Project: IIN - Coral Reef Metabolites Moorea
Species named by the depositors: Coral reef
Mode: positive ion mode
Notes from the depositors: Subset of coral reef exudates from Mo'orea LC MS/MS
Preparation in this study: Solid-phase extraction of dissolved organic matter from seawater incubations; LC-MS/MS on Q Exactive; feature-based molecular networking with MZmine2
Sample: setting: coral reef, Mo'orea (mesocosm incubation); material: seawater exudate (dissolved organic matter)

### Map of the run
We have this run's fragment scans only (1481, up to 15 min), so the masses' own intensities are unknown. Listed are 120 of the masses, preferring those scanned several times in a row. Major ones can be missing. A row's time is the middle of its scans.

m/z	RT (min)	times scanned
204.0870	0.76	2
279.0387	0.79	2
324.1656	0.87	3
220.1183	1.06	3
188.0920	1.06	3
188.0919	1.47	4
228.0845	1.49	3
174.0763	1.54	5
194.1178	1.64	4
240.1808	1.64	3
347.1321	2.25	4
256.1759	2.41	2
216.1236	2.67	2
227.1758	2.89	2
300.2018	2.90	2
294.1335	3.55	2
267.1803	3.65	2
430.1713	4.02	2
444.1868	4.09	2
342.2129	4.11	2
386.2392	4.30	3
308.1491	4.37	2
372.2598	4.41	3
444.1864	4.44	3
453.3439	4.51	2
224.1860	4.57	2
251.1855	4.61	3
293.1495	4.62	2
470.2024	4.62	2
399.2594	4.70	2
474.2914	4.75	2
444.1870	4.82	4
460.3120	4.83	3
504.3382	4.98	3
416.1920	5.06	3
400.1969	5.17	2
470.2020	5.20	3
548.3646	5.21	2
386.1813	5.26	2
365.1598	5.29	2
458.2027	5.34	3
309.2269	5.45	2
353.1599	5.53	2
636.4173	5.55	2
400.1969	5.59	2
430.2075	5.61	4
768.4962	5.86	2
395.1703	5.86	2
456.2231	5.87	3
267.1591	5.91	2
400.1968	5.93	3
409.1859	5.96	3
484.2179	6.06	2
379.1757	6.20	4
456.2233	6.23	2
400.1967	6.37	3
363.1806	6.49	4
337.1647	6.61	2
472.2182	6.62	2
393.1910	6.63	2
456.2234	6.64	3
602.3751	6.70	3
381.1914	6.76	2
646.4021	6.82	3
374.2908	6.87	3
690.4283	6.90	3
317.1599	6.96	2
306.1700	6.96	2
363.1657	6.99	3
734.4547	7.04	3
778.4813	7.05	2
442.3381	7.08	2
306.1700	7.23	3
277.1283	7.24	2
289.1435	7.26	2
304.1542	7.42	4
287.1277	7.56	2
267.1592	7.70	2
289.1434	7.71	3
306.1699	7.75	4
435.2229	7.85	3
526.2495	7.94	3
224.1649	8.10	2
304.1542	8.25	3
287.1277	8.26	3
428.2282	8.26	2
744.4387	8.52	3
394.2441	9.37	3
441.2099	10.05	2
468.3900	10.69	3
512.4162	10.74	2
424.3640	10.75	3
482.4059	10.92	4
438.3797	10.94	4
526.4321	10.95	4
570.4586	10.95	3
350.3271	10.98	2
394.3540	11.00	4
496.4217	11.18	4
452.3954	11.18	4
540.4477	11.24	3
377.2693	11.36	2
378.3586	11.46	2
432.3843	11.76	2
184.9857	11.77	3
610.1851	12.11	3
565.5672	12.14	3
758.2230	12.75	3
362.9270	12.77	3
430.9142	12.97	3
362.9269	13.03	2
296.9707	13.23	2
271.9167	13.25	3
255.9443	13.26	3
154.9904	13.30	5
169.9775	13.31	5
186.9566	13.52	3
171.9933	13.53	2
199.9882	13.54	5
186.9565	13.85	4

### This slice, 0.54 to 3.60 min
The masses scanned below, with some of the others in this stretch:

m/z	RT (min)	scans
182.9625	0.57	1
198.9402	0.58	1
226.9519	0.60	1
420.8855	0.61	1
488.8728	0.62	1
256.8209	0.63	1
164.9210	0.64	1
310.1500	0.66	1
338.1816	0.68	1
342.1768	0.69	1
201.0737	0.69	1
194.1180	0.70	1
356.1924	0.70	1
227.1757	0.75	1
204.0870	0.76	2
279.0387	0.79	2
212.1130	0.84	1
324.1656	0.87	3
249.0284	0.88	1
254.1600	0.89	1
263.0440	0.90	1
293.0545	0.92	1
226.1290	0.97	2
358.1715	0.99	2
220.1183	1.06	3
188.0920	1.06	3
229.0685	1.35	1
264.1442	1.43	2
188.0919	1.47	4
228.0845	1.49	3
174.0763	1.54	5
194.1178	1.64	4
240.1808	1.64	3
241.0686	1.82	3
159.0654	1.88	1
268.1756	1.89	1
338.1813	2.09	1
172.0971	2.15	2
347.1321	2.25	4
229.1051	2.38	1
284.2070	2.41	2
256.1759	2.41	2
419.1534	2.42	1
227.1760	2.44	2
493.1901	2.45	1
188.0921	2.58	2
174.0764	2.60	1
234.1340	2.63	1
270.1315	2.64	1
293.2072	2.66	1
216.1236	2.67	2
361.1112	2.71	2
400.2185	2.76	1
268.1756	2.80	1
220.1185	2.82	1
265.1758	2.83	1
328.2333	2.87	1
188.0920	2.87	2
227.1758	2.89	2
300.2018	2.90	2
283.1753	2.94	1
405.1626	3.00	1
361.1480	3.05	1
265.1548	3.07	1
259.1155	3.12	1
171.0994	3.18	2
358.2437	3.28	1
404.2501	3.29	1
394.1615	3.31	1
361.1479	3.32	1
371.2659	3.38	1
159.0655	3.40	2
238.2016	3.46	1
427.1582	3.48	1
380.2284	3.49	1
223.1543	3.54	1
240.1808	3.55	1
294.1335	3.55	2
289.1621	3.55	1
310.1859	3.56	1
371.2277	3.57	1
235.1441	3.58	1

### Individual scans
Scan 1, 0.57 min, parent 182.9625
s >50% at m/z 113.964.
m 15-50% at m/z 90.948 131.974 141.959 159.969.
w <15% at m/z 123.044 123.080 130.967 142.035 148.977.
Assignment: Likely inorganic or metal-containing ion. Estimated probability 0.80.

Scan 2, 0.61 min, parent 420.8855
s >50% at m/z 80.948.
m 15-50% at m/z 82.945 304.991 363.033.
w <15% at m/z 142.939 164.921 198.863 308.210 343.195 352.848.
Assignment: Likely inorganic or metal-containing ion. Estimated probability 0.80.

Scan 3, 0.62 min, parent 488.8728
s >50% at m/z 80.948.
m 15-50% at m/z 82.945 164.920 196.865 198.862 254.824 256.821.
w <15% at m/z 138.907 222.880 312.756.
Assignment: Likely inorganic or metal-containing ion. Estimated probability 0.80.

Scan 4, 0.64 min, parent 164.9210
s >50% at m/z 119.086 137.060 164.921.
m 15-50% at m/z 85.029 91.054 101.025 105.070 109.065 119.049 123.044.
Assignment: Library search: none. No formula scored well.

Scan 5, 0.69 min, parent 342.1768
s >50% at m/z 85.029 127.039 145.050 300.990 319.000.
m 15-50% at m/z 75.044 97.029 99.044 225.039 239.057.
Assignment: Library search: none. No formula scored well. By mass alone: 127.039 C6H7O3+, 99.044 C5H7O2+, 97.029 C5H5O2+, 85.029 C4H5O2+, 75.044 C3H7O2+.

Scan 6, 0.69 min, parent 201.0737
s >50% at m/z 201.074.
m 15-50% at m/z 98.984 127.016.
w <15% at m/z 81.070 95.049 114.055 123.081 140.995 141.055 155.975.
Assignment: Ion formula probably C7H14NaO5+. The call may need more than this one scan.

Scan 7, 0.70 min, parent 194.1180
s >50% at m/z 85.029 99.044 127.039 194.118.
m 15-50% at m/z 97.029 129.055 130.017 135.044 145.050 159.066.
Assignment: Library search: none. No formula scored well. Mass differences fit C3H9N to 135.044. By mass alone: 99.044 C5H7O2+, 97.029 C5H5O2+, 85.029 C4H5O2+.

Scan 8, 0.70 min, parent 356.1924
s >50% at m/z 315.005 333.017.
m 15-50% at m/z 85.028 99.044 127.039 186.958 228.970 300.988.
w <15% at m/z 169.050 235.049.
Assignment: Ion formula probably C14H30NO9+. This ion alone may not settle the call. Some main peaks are unassigned, so the spectrum may be mixed.

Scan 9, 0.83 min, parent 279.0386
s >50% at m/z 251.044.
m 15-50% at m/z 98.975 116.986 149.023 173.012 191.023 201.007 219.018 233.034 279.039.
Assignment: Probably not a sample metabolite as such: calcium adduct ion, CaC8H15O8+. Estimated probability 0.87.

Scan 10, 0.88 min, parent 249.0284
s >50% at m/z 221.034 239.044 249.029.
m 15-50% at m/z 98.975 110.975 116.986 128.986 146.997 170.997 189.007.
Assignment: Probably not a sample metabolite as such: calcium adduct ion, CaC7H13O7+. Estimated probability 0.84.

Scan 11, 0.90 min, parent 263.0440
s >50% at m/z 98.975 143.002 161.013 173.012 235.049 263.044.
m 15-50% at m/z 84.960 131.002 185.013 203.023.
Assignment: Likely metal adduct ion. Estimated probability 0.86.

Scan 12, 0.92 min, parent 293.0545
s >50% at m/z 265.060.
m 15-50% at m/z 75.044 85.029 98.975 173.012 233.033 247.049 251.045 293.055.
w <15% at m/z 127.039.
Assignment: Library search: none. Candidate ion formulas, none certain: C7H19O8P2+ 0.11. Mass differences fit CO to 265.060, C2H2O to 251.045, CH2O2 to 247.049, C2H4O2 to 233.033. By mass alone: 127.039 C6H7O3+, 85.029 C4H5O2+, 75.044 C3H7O2+.

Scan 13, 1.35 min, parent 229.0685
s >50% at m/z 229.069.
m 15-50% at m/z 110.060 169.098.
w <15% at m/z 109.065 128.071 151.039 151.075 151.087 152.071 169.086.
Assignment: Ion formula probably C8H14NaO6+.

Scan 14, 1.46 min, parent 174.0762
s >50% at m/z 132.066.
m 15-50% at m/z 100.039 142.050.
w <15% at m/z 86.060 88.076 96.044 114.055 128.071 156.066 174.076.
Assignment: Likely formula C7H11NO4 ([M+H]+, ion C7H12NO4+). Estimated probability 0.90.
Fragment ions: 96.044 = C5H6NO+ (loss of C2H6O3) | 100.039 = C4H6NO2+ (loss of C3H6O2) | 114.055 = C5H8NO2+ (loss of C2H4O2) | 128.071 = C6H10NO2+ (loss of CH2O2) | 132.066 = C5H10NO3+ (loss of C2H2O) | 142.050 = C6H8NO3+ (loss of CH4O) | 156.066 = C7H10NO3+ (loss of H2O) | 174.076 = C7H12NO4+ precursor

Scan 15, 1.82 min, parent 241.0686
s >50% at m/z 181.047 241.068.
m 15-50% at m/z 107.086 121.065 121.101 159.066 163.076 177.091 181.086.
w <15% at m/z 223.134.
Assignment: Tentatively triacetin, CC(=O)OCC(COC(C)=O)OC(C)=O or a related isomer (C9H14O6, [M+Na]+). Estimated probability 0.55.
Fragment ions: 121.065 = C8H9O+ | 159.066 = C7H11O4+ (loss of C2H3NaO2) | 181.047 = C7H10NaO4+ (loss of C2H4O2) | 241.068 = C9H14NaO6+ precursor

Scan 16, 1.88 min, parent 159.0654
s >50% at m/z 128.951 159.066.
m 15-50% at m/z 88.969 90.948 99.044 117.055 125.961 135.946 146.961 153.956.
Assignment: Likely inorganic or metal-containing ion. Estimated probability 0.80.

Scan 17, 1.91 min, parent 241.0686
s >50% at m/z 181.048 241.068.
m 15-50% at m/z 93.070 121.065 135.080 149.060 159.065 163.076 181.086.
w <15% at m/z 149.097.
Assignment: Tentatively triacetin, CC(=O)OCC(COC(C)=O)OC(C)=O or a related isomer (C9H14O6, [M+Na]+). Estimated probability 0.61.
Fragment ions: 93.070 = C7H9+ | 121.065 = C8H9O+ | 149.060 = C9H9O2+ | 159.065 = C7H11O4+ (loss of C2H3NaO2) | 181.048 = C7H10NaO4+ (loss of C2H4O2) | 241.068 = C9H14NaO6+ precursor

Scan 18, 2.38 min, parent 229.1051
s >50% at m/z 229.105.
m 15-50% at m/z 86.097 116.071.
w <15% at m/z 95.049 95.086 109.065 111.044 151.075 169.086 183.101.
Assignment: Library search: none. No formula scored well. By mass alone: 86.097 C5H12N+. Often a marker: 86.097 (leucine or isoleucine immonium); isomers are possible.

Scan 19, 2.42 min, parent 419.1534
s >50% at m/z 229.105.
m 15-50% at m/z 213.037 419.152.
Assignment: Likely formula C16H28O11 ([M+Na]+, ion C16H28NaO11+). Estimated probability 0.80.
Fragment ions: 213.037 = C7H10NaO6+ | 229.105 = C9H18NaO5+ | 419.152 = C16H28NaO11+ precursor

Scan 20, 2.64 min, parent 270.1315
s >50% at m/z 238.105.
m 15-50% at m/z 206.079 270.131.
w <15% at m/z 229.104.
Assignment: Ion formula probably C11H21NNaO5+. Estimated probability 0.62.
Fragment ions: 229.104 = C9H18NaO5+ (loss of C2H3N) | 238.105 = C10H17NNaO4+ (loss of CH4O) | 270.131 = C11H21NNaO5+ precursor

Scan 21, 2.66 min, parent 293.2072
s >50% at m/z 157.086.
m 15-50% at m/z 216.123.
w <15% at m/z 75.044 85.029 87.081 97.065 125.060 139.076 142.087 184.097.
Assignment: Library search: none. Candidate ion formulas, none certain: C13H29N2O5+ 0.78. If C13H29N2O5+: fragment formulas: 216.123 C10H18NO4+, 157.086 C8H13O3+, 139.076 C8H11O2+, 125.060 C7H9O2+, 87.081 C5H11O+.

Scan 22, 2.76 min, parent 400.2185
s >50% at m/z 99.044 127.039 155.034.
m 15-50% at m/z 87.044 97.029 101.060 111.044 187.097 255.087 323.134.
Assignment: Ion formula probably C16H34NO10+. Estimated probability 0.79.
Fragment ions: 87.044 = C4H7O2+ | 97.029 = C5H5O2+ | 99.044 = C5H7O2+ | 101.060 = C5H9O2+ | 111.044 = C6H7O2+ | 127.039 = C6H7O3+ | 155.034 = C7H7O4+ | 187.097 = C9H15O4+ | 323.134 = C13H23O9+

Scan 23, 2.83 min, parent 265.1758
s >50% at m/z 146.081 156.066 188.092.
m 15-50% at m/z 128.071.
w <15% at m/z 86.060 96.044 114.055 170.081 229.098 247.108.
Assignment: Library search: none. Candidate ion formulas, none certain: C11H25N2O5+ 0.57. If C11H25N2O5+: peaks explained: 188.092 C8H14NO4+, 146.081 C6H12NO3+, 128.071 C6H10NO2+, 114.055 C5H8NO2+, 96.044 C5H6NO+.

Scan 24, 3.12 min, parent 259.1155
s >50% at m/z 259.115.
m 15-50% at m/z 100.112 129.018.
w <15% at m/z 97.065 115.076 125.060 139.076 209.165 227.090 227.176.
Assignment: Ion formula probably C10H20NaO6+. Estimated probability 0.75.
Fragment ions: 97.065 = C6H9O+ | 115.076 = C6H11O2+ | 125.060 = C7H9O2+ | 129.018 = C5H5O4+ | 139.076 = C8H11O2+ | 227.090 = C9H16NaO5+ (loss of CH4O) | 259.115 = C10H20NaO6+ precursor

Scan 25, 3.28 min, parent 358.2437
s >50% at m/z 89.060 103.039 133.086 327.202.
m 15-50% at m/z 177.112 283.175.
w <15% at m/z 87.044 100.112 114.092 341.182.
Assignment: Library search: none. No formula scored well. Mass differences fit CH5N to 327.202. By mass alone: 133.086 C6H13O3+, 114.092 C6H12NO+, 103.039 C4H7O3+, 100.112 C6H14N+, 89.060 C4H9O2+, 87.044 C4H7O2+. Often a marker: 133.086 (polyethylene glycol unit), 89.060 (polyethylene glycol unit); isomers are possible.

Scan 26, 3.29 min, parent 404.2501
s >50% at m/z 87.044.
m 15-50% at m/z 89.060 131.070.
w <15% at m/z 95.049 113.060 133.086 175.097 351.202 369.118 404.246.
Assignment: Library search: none. No formula scored well. By mass alone: 133.086 C6H13O3+, 131.070 C6H11O3+, 113.060 C6H9O2+, 89.060 C4H9O2+, 87.044 C4H7O2+. Often a marker: 89.060 (polyethylene glycol unit); isomers are possible.

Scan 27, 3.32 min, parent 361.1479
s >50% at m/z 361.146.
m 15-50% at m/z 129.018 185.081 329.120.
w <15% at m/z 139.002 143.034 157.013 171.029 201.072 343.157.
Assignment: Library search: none. Candidate ion formulas, none certain: C14H26NaO9+ 0.13.

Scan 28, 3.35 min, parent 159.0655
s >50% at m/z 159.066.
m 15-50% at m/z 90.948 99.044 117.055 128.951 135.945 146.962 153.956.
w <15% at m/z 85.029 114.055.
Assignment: The ion is C7H11O4+. May be an in-source fragment. Some main peaks are unassigned, so the spectrum may be mixed.

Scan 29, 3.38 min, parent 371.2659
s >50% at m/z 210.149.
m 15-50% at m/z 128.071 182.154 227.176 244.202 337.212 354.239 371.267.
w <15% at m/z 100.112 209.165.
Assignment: Likely N'-[6-[(6-amino-6-oxohexanoyl)amino]hexyl]hexanediamide, NC(=O)CCCCC(=O)NCCCCCCNC(=O)CCCCC(N)=O (C18H34N4O4, [M+H]+). Estimated probability 0.76.
Structure candidates for C18H34N4O4 [M+H]+, most likely first: N'-[6-[(6-amino-6-oxohexanoyl)amino]hexyl]hexanediamide, NC(=O)CCCCC(=O)NCCCCCCNC(=O)CCCCC(N)=O 0.76 | not listed 0.24
Fragment ions: 100.112 = C6H14N+ | 128.071 = C6H10NO2+ (*C(=O)CCCCC(N)=O) | 182.154 = C11H20NO+ | 209.165 = C12H21N2O+ | 210.149 = C12H20NO2+ | 227.176 = C12H23N2O2+ (*CCCCCCNC(=O)CCCCC(N)=O) | 244.202 = C12H26N3O2+ (*NCCCCCCNC(=O)CCCCC(N)=O) | 354.239 = C18H32N3O4+ (loss of NH3) | 371.267 = C18H35N4O4+ precursor

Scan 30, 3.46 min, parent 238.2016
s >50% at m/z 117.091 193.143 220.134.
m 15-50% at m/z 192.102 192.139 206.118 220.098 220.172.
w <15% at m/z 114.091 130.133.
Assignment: Ion formula probably C11H28NO4+.

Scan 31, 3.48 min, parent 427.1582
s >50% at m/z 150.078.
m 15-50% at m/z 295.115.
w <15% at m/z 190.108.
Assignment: Tentatively CC(O)C(NC(=O)N(C)c1ncnc2c1ncn2C1OC(CO)C(O)C1O)C(=O)O (C16H22N6O8, [M+H]+). Estimated probability 0.62.
Structure candidates for C16H22N6O8 [M+H]+, most likely first: CC(O)C(NC(=O)N(C)c1ncnc2c1ncn2C1OC(CO)C(O)C1O)C(=O)O 0.62 | not listed 0.38
Fragment ions: 150.078 = C6H8N5+ | 190.108 = C8H16NO4+ | 295.115 = C11H15N6O4+

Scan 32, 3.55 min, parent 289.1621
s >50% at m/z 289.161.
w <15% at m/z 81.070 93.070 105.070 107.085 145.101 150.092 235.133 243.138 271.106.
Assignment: Ion formula probably C12H26NaO6+. This ion alone may not settle the call.

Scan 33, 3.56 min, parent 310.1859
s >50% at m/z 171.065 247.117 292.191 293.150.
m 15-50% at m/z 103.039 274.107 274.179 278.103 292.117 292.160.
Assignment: Ion formula probably C13H28NO7+. This ion alone may not settle the call.

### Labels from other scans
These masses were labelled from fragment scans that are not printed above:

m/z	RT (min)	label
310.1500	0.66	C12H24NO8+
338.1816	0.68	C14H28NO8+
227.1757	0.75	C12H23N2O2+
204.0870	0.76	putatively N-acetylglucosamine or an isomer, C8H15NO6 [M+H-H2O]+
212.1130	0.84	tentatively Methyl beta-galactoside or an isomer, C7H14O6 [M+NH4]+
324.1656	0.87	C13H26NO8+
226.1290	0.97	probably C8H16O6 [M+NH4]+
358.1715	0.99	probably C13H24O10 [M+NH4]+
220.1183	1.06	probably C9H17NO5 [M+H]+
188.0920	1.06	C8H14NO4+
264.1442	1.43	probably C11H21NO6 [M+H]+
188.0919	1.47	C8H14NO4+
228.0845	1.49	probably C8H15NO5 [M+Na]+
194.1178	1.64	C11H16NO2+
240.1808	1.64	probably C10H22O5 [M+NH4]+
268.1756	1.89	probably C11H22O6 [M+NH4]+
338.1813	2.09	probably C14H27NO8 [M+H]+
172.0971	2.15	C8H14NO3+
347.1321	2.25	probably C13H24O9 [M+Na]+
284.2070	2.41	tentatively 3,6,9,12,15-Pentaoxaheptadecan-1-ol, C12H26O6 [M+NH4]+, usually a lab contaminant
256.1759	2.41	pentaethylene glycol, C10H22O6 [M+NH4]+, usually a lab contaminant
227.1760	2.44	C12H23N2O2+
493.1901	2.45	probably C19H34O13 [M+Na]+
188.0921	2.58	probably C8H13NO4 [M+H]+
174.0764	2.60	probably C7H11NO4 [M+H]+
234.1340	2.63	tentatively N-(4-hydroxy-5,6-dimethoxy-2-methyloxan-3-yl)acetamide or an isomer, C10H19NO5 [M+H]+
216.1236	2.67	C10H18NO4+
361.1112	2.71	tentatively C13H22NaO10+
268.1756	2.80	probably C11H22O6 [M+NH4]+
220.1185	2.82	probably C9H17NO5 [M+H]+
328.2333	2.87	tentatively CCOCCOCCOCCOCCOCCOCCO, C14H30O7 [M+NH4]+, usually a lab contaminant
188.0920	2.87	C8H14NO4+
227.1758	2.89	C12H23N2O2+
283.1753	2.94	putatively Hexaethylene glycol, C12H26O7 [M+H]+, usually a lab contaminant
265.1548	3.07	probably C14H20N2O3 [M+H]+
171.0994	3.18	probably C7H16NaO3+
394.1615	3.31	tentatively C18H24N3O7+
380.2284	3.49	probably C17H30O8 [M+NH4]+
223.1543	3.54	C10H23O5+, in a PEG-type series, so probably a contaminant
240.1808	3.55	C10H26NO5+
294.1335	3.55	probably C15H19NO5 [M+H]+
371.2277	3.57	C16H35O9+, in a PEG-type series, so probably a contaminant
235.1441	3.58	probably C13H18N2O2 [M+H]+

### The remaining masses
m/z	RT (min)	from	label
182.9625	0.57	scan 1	probably an inorganic or metal-containing ion
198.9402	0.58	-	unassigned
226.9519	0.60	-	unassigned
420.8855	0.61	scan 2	probably an inorganic or metal-containing ion
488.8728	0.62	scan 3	probably an inorganic or metal-containing ion
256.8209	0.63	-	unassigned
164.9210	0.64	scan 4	unassigned
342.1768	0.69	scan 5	unassigned
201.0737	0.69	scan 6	tentatively C7H14NaO5+
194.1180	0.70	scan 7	unassigned
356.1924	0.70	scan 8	tentatively C14H30NO9+ (the spectrum may be mixed)
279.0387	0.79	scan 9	probably a calcium adduct ion
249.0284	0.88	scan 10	probably a calcium adduct ion
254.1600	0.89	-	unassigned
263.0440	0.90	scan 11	probably a metal adduct ion
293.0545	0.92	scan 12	unassigned
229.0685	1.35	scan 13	tentatively C8H14NaO6+
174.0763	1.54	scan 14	probably C7H11NO4 [M+H]+
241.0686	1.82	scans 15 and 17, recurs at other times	tentatively triacetin or an isomer, C9H14O6 [M+Na]+ (perhaps background, or a peak's tail)
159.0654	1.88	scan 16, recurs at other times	probably an inorganic or metal-containing ion (perhaps background, or a peak's tail)
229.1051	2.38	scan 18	unassigned
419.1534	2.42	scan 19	probably C16H28O11 [M+Na]+
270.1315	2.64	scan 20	tentatively C11H21NNaO5+
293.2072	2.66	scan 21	unassigned
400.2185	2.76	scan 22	tentatively C16H34NO10+
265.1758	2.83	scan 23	unassigned
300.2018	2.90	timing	probably [M+NH4]+ of the molecule that gives 283.1753 (putatively Hexaethylene glycol), usually a lab contaminant
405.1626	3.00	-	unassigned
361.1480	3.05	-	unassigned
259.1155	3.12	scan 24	tentatively C10H20NaO6+
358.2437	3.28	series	probably an ethoxylated polymer, one of a series 44.026 Da apart in neutral mass
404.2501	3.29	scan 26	unassigned
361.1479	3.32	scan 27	unassigned
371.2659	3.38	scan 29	likely N'-[6-[(6-amino-6-oxohexanoyl)amino]hexyl]hexanediamide, C18H34N4O4 [M+H]+, usually a lab contaminant
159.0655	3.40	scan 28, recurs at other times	probably C7H11O4+ (the spectrum may be mixed) (perhaps background, or a peak's tail)
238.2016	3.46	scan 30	tentatively C11H28NO4+
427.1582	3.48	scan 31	tentatively CC(O)C(NC(=O)N(C)c1ncnc2c1ncn2C1OC(CO)C(O)C1O)C(=O)O, C16H22N6O8 [M+H]+
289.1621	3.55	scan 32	tentatively C12H26NaO6+
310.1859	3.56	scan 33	tentatively C13H28NO7+

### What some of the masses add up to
- At 2.94 min, 2 masses probably come from one molecule, putatively Hexaethylene glycol (C12H26O7), usually a lab contaminant: 283.1753 [M+H]+ and 300.2018 [M+NH4]+.